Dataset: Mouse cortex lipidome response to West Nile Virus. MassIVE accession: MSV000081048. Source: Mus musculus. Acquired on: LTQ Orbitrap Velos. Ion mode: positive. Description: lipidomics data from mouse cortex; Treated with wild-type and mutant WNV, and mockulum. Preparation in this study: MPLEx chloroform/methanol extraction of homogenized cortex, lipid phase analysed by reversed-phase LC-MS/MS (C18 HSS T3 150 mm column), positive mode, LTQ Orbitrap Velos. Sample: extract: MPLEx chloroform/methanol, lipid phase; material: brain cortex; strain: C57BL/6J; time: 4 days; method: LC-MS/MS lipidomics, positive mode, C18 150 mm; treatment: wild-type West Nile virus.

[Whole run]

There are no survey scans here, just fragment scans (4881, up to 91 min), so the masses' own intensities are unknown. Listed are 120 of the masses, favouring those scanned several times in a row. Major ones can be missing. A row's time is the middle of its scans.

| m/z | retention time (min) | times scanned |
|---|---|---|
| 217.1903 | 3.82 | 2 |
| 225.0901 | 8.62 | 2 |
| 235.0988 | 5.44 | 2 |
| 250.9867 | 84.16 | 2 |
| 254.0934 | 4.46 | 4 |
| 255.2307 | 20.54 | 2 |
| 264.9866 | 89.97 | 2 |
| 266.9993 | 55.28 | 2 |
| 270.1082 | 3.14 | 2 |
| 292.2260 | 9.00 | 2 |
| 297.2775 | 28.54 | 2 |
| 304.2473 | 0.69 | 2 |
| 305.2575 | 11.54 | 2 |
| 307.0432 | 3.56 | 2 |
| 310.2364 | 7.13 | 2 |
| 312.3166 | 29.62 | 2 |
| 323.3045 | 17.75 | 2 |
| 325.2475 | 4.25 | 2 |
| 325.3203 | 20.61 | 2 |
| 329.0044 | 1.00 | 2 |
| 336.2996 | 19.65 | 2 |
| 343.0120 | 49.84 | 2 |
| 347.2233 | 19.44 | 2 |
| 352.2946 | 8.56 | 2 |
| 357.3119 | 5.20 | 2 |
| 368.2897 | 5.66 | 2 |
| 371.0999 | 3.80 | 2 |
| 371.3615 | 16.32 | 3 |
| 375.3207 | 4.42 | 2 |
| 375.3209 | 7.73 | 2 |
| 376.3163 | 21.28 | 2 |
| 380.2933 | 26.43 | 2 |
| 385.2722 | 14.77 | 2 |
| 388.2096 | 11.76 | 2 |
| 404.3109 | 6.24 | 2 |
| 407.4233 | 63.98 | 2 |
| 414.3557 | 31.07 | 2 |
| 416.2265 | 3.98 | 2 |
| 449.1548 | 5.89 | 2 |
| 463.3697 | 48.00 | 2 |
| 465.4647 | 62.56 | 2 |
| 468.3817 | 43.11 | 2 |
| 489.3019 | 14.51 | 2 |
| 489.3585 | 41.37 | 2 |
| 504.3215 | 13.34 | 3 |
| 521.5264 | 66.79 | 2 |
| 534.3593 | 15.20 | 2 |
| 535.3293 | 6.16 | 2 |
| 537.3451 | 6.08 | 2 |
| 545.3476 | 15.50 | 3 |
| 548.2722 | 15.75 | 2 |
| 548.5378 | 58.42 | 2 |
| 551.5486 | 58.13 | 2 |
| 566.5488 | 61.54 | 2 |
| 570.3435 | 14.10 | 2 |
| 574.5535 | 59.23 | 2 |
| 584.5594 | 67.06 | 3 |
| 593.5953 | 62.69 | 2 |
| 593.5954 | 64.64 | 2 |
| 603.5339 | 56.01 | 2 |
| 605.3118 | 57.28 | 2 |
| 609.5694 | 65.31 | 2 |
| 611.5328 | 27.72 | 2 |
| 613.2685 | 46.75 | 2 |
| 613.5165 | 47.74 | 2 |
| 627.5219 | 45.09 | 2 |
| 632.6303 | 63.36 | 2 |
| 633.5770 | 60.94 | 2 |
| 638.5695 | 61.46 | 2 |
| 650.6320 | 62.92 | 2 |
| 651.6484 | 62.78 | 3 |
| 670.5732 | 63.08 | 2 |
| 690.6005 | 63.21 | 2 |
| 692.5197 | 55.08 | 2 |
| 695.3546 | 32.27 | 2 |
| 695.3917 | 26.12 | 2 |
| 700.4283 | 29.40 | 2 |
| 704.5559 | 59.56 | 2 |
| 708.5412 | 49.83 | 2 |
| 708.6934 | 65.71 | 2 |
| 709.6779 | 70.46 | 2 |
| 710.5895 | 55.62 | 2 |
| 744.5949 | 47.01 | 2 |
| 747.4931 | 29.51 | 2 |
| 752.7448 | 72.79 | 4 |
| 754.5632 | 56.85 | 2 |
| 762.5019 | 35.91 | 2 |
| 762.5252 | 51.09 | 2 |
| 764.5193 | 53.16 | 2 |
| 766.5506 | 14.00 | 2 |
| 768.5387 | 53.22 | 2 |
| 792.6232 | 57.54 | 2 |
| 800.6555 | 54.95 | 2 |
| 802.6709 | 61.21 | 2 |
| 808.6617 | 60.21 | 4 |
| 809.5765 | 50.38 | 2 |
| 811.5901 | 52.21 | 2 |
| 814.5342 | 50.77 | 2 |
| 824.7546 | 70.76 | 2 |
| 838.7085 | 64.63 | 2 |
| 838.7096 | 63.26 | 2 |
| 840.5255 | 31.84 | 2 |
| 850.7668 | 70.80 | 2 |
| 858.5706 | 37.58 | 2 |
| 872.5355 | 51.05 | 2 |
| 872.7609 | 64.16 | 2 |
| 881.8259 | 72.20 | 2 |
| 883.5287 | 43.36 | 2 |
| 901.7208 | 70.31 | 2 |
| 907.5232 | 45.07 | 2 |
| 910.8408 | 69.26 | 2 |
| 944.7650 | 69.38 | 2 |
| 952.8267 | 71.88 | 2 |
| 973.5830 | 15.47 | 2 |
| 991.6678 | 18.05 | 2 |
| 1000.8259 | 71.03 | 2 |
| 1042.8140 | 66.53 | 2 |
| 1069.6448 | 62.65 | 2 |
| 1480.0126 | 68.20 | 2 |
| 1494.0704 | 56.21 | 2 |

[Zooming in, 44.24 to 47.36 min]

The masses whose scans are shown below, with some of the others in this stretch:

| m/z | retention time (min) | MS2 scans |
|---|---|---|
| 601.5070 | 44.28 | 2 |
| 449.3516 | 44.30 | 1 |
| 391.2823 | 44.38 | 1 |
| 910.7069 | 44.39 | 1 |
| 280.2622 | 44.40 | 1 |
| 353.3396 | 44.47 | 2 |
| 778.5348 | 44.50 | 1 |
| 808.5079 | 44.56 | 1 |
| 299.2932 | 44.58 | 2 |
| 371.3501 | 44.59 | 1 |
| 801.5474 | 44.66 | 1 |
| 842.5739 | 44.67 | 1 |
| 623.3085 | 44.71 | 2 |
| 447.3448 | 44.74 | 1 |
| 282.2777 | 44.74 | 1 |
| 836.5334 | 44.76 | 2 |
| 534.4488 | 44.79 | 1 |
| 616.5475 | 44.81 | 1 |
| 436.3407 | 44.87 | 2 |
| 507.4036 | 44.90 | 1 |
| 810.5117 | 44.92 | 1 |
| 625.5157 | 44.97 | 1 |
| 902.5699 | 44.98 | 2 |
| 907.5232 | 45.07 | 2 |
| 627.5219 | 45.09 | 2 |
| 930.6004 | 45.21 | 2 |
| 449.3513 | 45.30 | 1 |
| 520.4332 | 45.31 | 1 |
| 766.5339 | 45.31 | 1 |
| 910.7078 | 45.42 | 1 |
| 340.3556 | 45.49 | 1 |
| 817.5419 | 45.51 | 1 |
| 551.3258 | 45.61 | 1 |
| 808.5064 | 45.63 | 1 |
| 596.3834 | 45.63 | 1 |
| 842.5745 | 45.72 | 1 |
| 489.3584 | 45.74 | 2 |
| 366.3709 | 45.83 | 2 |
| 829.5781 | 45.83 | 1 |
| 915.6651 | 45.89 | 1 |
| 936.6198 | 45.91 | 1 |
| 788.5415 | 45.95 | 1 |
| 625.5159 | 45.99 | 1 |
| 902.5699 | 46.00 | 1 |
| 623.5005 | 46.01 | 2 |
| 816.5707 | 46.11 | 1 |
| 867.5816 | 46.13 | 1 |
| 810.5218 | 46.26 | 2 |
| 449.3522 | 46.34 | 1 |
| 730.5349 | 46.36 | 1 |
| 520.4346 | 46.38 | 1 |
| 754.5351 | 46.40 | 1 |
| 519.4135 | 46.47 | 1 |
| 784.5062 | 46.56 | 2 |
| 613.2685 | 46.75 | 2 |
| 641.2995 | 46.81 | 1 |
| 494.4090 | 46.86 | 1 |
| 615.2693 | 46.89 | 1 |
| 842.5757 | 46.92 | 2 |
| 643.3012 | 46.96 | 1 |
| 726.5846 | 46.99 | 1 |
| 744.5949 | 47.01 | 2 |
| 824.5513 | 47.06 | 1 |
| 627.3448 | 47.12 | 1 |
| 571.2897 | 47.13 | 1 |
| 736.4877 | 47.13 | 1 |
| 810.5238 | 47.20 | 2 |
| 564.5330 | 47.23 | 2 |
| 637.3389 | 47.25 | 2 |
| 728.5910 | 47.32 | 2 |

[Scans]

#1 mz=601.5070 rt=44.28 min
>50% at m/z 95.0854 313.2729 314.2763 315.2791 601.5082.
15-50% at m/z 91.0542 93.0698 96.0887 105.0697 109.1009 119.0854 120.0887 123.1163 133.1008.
By mass alone: 133.1008 C10H13+, 123.1163 C9H15+, 119.0854 C9H11+, 109.1009 C8H13+, 105.0697 C8H9+, 95.0854 C7H11+, 93.0698 C7H9+, 91.0542 C7H7+. Possible markers: 91.0542 (benzyl or tropylium). No formula scored well. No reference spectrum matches.

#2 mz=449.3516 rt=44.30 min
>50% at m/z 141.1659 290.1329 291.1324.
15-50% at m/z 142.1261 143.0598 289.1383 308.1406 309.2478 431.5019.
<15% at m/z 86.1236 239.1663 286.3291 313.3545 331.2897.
By mass alone: 143.0598 C9H7N2+. No formula scored well. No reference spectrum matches.

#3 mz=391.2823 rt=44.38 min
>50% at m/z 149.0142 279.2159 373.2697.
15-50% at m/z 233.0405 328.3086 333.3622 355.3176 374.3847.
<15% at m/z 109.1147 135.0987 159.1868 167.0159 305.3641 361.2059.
Best ion formula, uncertain: C24H39O4+. This scan alone may not settle the call. Much of the strong signal is not assigned to this ion.

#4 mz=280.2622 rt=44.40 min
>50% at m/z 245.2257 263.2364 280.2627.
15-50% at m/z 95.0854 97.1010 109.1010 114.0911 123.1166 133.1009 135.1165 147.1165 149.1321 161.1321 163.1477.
Ion C18H34NO+, likely [M+H]+ of C18H33NO; structure open. Confidence 0.87. Class: Fatty Acyls.
Peak assignments: 280.2627 = precursor; 263.2364 = C18H31O+ loss of NH3; 245.2257 = C18H29+ loss of H2O + NH3; 163.1477 = C12H19+; 149.1321 = C11H17+; 147.1165 = C11H15+; 135.1165 = C10H15+; 133.1009 = C10H13+; 123.1166 = C9H15+; 114.0911 = C6H12NO+; 109.1010 = C8H13+; 97.1010 = C7H13+; 95.0854 = C7H11+

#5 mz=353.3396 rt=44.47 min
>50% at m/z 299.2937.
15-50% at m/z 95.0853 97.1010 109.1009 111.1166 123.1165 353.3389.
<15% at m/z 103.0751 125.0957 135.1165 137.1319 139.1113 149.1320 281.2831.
Best ion formula, uncertain: C23H45O2+. Confidence 0.88.
Peak assignments: 353.3389 = precursor; 299.2937 = C19H39O2+ loss of C4H6; 281.2831 = C19H37O+ loss of C4H8O; 149.1320 = C11H17+; 139.1113 = C9H15O+; 137.1319 = C10H17+; 135.1165 = C10H15+; 125.0957 = C8H13O+; 123.1165 = C9H15+; 111.1166 = C8H15+; 109.1009 = C8H13+; 103.0751 = C5H11O2+; 97.1010 = C7H13+; 95.0853 = C7H11+

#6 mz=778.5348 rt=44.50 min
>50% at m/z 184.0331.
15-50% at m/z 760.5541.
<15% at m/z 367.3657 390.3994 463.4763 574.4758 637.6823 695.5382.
Best ion formula, uncertain: C44H77NO8P+. This scan alone may not settle the call.

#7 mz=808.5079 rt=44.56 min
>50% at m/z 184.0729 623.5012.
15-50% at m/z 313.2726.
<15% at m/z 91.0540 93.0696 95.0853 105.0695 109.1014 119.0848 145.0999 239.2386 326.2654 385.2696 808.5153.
Fragments are those of a phosphatidylserine. Mass fits PS 38:6, C44H74NO10P, as [M+H]+.
Peak assignments: 808.5153 = precursor; 385.2696 = C18H42O6P+; 313.2726 = C19H37O3+; 145.0999 = C11H13+; 119.0848 = C9H11+; 109.1014 = C8H13+; 105.0695 = C8H9+; 95.0853 = C7H11+; 93.0696 = C7H9+; 91.0540 = C7H7+

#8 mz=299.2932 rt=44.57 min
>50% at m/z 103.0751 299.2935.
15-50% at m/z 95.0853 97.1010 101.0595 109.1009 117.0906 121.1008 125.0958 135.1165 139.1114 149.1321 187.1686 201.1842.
Ion C19H39O2+, likely [M+H]+ of C19H38O2; structure open. Confidence 0.99. Class: Fatty Acyls.
Peak assignments: 299.2935 = precursor; 201.1842 = C12H25O2+ loss of C7H14; 187.1686 = C11H23O2+; 149.1321 = C11H17+; 139.1114 = C9H15O+; 135.1165 = C10H15+; 125.0958 = C8H13O+; 121.1008 = C9H13+; 117.0906 = C6H13O2+; 109.1009 = C8H13+; 103.0751 = C5H11O2+; 101.0595 = C5H9O2+; 97.1010 = C7H13+; 95.0853 = C7H11+
Chance of each structure for C19H38O2 [M+H]+: Methyl stearate, CCCCCCCCCCCCCCCCCC(=O)OC (47%); FA 19:0, CCCCCCCCCCCCCCCCCCC(=O)O (3%); not listed (50%)

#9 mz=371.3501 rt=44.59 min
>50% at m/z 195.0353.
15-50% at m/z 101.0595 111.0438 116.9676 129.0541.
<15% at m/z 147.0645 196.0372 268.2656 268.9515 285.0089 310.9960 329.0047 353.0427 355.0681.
Best ion formula, uncertain: C23H47O3+. Another ion of the same compound would help confirm this. Much of the strong signal is not assigned to this ion.

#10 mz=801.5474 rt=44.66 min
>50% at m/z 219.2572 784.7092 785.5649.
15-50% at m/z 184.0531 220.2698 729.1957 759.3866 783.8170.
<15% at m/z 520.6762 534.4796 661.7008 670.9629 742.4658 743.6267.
Best ion formula, uncertain: C48H73N4O6+. This scan alone may not settle the call. Much of the strong signal is not assigned to this ion.

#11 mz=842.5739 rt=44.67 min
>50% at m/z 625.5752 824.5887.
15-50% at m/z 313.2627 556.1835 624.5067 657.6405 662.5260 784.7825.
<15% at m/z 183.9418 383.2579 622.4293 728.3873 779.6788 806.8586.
Best ion formula, uncertain: C50H76N5O6+. Another ion of the same compound would help confirm this.

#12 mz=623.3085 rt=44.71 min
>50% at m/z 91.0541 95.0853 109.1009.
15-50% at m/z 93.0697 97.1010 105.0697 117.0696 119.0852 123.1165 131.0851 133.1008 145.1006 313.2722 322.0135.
By mass alone: 145.1006 C11H13+, 133.1008 C10H13+, 131.0851 C10H11+, 123.1165 C9H15+, 119.0852 C9H11+, 117.0696 C9H9+, 109.1009 C8H13+, 105.0697 C8H9+, 97.1010 C7H13+, 95.0853 C7H11+, 93.0697 C7H9+, 91.0541 C7H7+. Possible markers: 91.0541 (benzyl or tropylium). Candidate ion formulas, none certain: C25H51O17+ 0.41. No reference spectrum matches.

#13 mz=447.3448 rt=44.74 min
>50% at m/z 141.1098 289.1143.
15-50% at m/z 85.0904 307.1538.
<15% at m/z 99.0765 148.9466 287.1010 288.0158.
Best ion formula, uncertain: C28H47O4+. Much of the strong signal is not assigned to this ion.

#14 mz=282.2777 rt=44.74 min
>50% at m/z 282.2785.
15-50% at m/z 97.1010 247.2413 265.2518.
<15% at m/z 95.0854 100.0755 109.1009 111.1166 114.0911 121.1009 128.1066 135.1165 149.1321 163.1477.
A weak lead: FA 18:1 amide, C18H35NO, [M+H]+. Confidence 0.53.
Peak assignments: 282.2785 = precursor; 265.2518 = C18H33O+ loss of NH3; 247.2413 = C18H31+ loss of H2O + NH3; 149.1321 = C11H17+; 135.1165 = C10H15+; 128.1066 = C7H14NO+; 121.1009 = C9H13+; 114.0911 = C6H12NO+; 111.1166 = C8H15+; 109.1009 = C8H13+; 100.0755 = C5H10NO+; 97.1010 = C7H13+; 95.0854 = C7H11+

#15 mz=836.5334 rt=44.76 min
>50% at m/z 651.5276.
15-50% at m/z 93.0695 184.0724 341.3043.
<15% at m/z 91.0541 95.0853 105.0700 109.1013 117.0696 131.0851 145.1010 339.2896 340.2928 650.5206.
By mass alone: 145.1010 C11H13+, 131.0851 C10H11+, 117.0696 C9H9+, 109.1013 C8H13+, 105.0700 C8H9+, 95.0853 C7H11+, 93.0695 C7H9+, 91.0541 C7H7+. No formula scored well. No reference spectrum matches.

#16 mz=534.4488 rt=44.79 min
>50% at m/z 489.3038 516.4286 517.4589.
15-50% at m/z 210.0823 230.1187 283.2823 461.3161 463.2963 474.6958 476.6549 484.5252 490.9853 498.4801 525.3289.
Best ion formula, uncertain: C33H60NO4+. This scan alone may not settle the call. Much of the strong signal is not assigned to this ion.

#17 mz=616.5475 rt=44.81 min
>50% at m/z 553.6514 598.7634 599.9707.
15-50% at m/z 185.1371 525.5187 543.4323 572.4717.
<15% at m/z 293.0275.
Likely inorganic or metal-containing ion. Confidence 0.65.

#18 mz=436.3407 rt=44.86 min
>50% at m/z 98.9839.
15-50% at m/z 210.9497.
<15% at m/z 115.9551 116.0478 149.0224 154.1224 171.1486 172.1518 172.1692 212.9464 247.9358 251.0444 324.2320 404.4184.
Best ion formula, uncertain: C26H46NO4+. This scan alone may not settle the call. Much of the strong signal is not assigned to this ion.

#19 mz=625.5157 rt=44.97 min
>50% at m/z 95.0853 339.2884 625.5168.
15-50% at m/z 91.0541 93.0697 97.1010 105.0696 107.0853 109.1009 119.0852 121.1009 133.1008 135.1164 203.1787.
Ion C41H69O4+, likely [M+H-H2O]+ of C41H70O5; structure open. Confidence 0.98. Class: Glycerolipids.
Peak assignments: 625.5168 = precursor; 339.2884 = C21H39O3+; 203.1787 = C15H23+; 135.1164 = C10H15+; 133.1008 = C10H13+; 121.1009 = C9H13+; 119.0852 = C9H11+; 109.1009 = C8H13+; 107.0853 = C8H11+; 105.0696 = C8H9+; 97.1010 = C7H13+; 95.0853 = C7H11+; 93.0697 = C7H9+; 91.0541 = C7H7+

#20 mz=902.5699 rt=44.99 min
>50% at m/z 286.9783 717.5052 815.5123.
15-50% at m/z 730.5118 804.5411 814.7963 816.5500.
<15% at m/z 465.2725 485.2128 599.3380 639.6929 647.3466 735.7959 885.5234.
Likely the lipid PI 38:5 (C47H81O13P, [M+NH4]+). Another ion of the same compound would help confirm this. Confidence 0.88.
Peak assignments: 485.2128 = C20H38O11P+; 286.9783 = C6H8O11P+

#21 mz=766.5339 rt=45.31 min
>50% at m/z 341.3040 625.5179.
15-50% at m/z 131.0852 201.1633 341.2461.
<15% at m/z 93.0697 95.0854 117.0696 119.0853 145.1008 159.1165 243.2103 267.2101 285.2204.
The ion is C43H77NO8P+. Confidence 1.00. Class: Glycerophospholipids.
Peak assignments: 625.5179 = C41H69O4+; 341.3040 = C21H41O3+; 341.2461 = C23H33O2+; 285.2204 = C20H29O+; 267.2101 = C20H27+; 243.2103 = C18H27+; 201.1633 = C15H21+; 159.1165 = C12H15+; 145.1008 = C11H13+; 131.0852 = C10H11+; 119.0853 = C9H11+; 117.0696 = C9H9+; 95.0854 = C7H11+; 93.0697 = C7H9+

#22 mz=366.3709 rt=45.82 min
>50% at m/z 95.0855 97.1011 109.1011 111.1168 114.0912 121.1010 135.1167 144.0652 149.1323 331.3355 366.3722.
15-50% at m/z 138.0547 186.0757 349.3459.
Ion C24H48NO+, likely [M+H]+ of C24H47NO; structure open. Confidence 0.94. Class: Fatty Acyls.
Peak assignments: 366.3722 = precursor; 349.3459 = C24H45O+ loss of NH3; 331.3355 = C24H43+ loss of H2O + NH3; 149.1323 = C11H17+; 135.1167 = C10H15+; 121.1010 = C9H13+; 114.0912 = C6H12NO+; 111.1168 = C8H15+; 109.1011 = C8H13+; 97.1011 = C7H13+; 95.0855 = C7H11+

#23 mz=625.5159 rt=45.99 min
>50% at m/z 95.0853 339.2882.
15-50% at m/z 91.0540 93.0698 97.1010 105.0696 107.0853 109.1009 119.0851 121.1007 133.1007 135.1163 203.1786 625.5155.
Ion C41H69O4+, likely [M+H-H2O]+ of C41H70O5; structure open. Confidence 0.98. Class: Glycerolipids.
Peak assignments: 625.5155 = precursor; 339.2882 = C21H39O3+; 203.1786 = C15H23+; 135.1163 = C10H15+; 133.1007 = C10H13+; 121.1007 = C9H13+; 119.0851 = C9H11+; 109.1009 = C8H13+; 107.0853 = C8H11+; 105.0696 = C8H9+; 97.1010 = C7H13+; 95.0853 = C7H11+; 93.0698 = C7H9+; 91.0540 = C7H7+

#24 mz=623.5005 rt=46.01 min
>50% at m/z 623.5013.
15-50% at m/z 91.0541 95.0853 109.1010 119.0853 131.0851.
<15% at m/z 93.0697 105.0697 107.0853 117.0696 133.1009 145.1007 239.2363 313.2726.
Ion C41H67O4+, likely [M+H-H2O]+ of C41H68O5; structure open. Confidence 0.96. Class: Glycerolipids.
Peak assignments: 623.5013 = precursor; 313.2726 = C19H37O3+; 239.2363 = C16H31O+; 145.1007 = C11H13+; 133.1009 = C10H13+; 131.0851 = C10H11+; 119.0853 = C9H11+; 117.0696 = C9H9+; 109.1010 = C8H13+; 107.0853 = C8H11+; 105.0697 = C8H9+; 95.0853 = C7H11+; 93.0697 = C7H9+; 91.0541 = C7H7+

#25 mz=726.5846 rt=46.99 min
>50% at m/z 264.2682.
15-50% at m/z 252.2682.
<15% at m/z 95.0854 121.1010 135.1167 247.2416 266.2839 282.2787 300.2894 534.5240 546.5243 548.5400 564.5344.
hexosylceramide; HexCer 18:1;O2/18:1; C42H79NO8; [M+H]+. Double-bond positions are not determined.
Peak assignments: 548.5400 = C36H70NO2+; 546.5243 = C36H68NO2+; 282.2787 = C18H36NO+; 264.2682 = C18H34N+; 252.2682 = C17H34N+

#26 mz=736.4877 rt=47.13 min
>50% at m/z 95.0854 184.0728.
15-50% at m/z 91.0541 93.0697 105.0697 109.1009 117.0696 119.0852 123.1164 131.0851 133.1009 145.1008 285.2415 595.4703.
The ion is C41H71NO8P+. Confidence 1.00. Class: Glycerophospholipids.
Peak assignments: 595.4703 = C39H63O4+; 285.2415 = C17H33O3+; 184.0728 = C5H15NO4P+; 145.1008 = C11H13+; 133.1009 = C10H13+; 131.0851 = C10H11+; 123.1164 = C9H15+; 119.0852 = C9H11+; 117.0696 = C9H9+; 109.1009 = C8H13+; 105.0697 = C8H9+; 95.0854 = C7H11+; 93.0697 = C7H9+; 91.0541 = C7H7+

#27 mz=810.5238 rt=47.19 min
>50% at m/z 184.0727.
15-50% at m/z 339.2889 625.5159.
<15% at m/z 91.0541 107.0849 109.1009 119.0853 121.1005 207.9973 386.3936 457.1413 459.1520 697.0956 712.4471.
Ion C44H77NO10P+, likely [M+H]+ of C44H76NO10P; structure open. Confidence 0.92. Class: Glycerophospholipids.
Peak assignments: 712.4471 = C42H65O7P+•; 339.2889 = C21H39O3+; 184.0727 = C5H15NO4P+; 119.0853 = C9H11+; 109.1009 = C8H13+

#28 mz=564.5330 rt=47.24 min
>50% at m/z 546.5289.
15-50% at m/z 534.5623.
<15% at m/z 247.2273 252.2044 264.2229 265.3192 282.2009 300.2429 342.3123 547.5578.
Best ion formula, uncertain: C36H70NO3+.

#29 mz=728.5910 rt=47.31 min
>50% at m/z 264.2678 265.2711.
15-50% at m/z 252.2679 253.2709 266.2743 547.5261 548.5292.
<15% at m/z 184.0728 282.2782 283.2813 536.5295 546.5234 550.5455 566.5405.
Neutral losses: C6H10O5 to 566.5405, C6H12O6 to 548.5292. No formula scored well. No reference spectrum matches.

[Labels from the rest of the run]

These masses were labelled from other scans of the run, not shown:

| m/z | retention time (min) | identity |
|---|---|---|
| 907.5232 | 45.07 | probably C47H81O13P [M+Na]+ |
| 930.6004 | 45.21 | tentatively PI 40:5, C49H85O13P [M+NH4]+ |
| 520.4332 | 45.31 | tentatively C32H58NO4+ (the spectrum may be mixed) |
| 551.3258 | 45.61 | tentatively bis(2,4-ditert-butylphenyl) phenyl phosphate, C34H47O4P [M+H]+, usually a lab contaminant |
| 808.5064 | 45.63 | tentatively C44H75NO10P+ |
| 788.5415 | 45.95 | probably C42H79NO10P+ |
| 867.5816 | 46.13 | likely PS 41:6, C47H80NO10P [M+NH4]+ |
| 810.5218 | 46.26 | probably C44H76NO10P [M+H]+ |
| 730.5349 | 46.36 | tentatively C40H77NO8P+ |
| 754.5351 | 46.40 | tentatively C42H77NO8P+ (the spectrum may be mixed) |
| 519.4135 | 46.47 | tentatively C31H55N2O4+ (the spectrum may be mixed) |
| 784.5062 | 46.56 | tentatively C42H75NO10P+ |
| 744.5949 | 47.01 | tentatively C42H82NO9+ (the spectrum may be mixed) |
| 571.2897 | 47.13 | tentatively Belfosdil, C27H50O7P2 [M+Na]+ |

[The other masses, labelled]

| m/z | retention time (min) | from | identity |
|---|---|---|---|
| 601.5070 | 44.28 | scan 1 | not assigned |
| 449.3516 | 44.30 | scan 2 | not assigned |
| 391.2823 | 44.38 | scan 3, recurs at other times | tentatively C24H39O4+ (the spectrum may be mixed) (perhaps background, or a peak's tail) |
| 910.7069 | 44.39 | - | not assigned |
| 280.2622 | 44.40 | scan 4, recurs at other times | probably C18H33NO [M+H]+ (perhaps background, or a peak's tail) |
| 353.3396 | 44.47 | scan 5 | tentatively C23H45O2+ |
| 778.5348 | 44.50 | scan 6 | tentatively C44H77NO8P+ |
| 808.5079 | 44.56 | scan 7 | PS 38:6, C44H74NO10P [M+H]+ |
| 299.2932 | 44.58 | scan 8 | probably C19H38O2 [M+H]+ |
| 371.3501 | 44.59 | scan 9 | tentatively C23H47O3+ (the spectrum may be mixed) |
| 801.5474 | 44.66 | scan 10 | tentatively C48H73N4O6+ (the spectrum may be mixed) |
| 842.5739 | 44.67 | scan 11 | tentatively C50H76N5O6+ |
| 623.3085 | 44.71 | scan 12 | not assigned |
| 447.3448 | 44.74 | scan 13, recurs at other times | tentatively C28H47O4+ (the spectrum may be mixed) (perhaps background, or a peak's tail) |
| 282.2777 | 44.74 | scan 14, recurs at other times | tentatively FA 18:1 amide, C18H35NO [M+H]+, usually a lab contaminant (perhaps background, or a peak's tail) |
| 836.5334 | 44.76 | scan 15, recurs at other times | not assigned (perhaps background, or a peak's tail) |
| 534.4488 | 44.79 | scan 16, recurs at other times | tentatively C33H60NO4+ (the spectrum may be mixed) (perhaps background, or a peak's tail) |
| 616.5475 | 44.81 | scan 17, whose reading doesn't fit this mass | not assigned |
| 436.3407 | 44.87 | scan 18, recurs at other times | tentatively C26H46NO4+ (the spectrum may be mixed) (perhaps background, or a peak's tail) |
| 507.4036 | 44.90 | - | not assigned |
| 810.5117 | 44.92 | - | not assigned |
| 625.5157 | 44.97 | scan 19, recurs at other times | probably C41H70O5 [M+H-H2O]+ (perhaps background, or a peak's tail) |
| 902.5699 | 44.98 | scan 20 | likely PI 38:5, C47H81O13P [M+NH4]+ |
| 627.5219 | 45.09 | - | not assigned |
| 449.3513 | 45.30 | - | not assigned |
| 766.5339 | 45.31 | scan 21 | C43H77NO8P+ |
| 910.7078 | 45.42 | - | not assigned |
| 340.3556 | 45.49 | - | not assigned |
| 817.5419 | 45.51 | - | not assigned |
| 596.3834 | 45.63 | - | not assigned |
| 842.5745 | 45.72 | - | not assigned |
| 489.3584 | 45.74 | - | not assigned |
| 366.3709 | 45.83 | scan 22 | probably C24H47NO [M+H]+ |
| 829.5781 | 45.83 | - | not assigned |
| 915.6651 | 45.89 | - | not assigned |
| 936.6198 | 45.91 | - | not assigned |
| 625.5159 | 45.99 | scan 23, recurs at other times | probably C41H70O5 [M+H-H2O]+ (perhaps background, or a peak's tail) |
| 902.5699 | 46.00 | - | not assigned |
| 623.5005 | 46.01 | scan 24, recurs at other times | probably C41H68O5 [M+H-H2O]+ (perhaps background, or a peak's tail) |
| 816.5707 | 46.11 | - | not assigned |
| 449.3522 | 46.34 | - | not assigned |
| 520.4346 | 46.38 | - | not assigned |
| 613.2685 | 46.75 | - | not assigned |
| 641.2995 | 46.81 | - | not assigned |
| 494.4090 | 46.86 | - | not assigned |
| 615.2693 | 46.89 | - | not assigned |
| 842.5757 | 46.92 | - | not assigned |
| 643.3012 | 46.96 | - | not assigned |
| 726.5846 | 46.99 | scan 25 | HexCer 18:1;O2/18:1, C42H79NO8 [M+H]+ |
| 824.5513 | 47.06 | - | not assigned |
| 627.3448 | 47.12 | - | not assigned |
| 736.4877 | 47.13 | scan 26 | C41H71NO8P+ |
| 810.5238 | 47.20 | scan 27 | probably C44H76NO10P [M+H]+ |
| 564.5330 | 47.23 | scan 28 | tentatively C36H70NO3+ |
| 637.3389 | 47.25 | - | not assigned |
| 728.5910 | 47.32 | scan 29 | not assigned |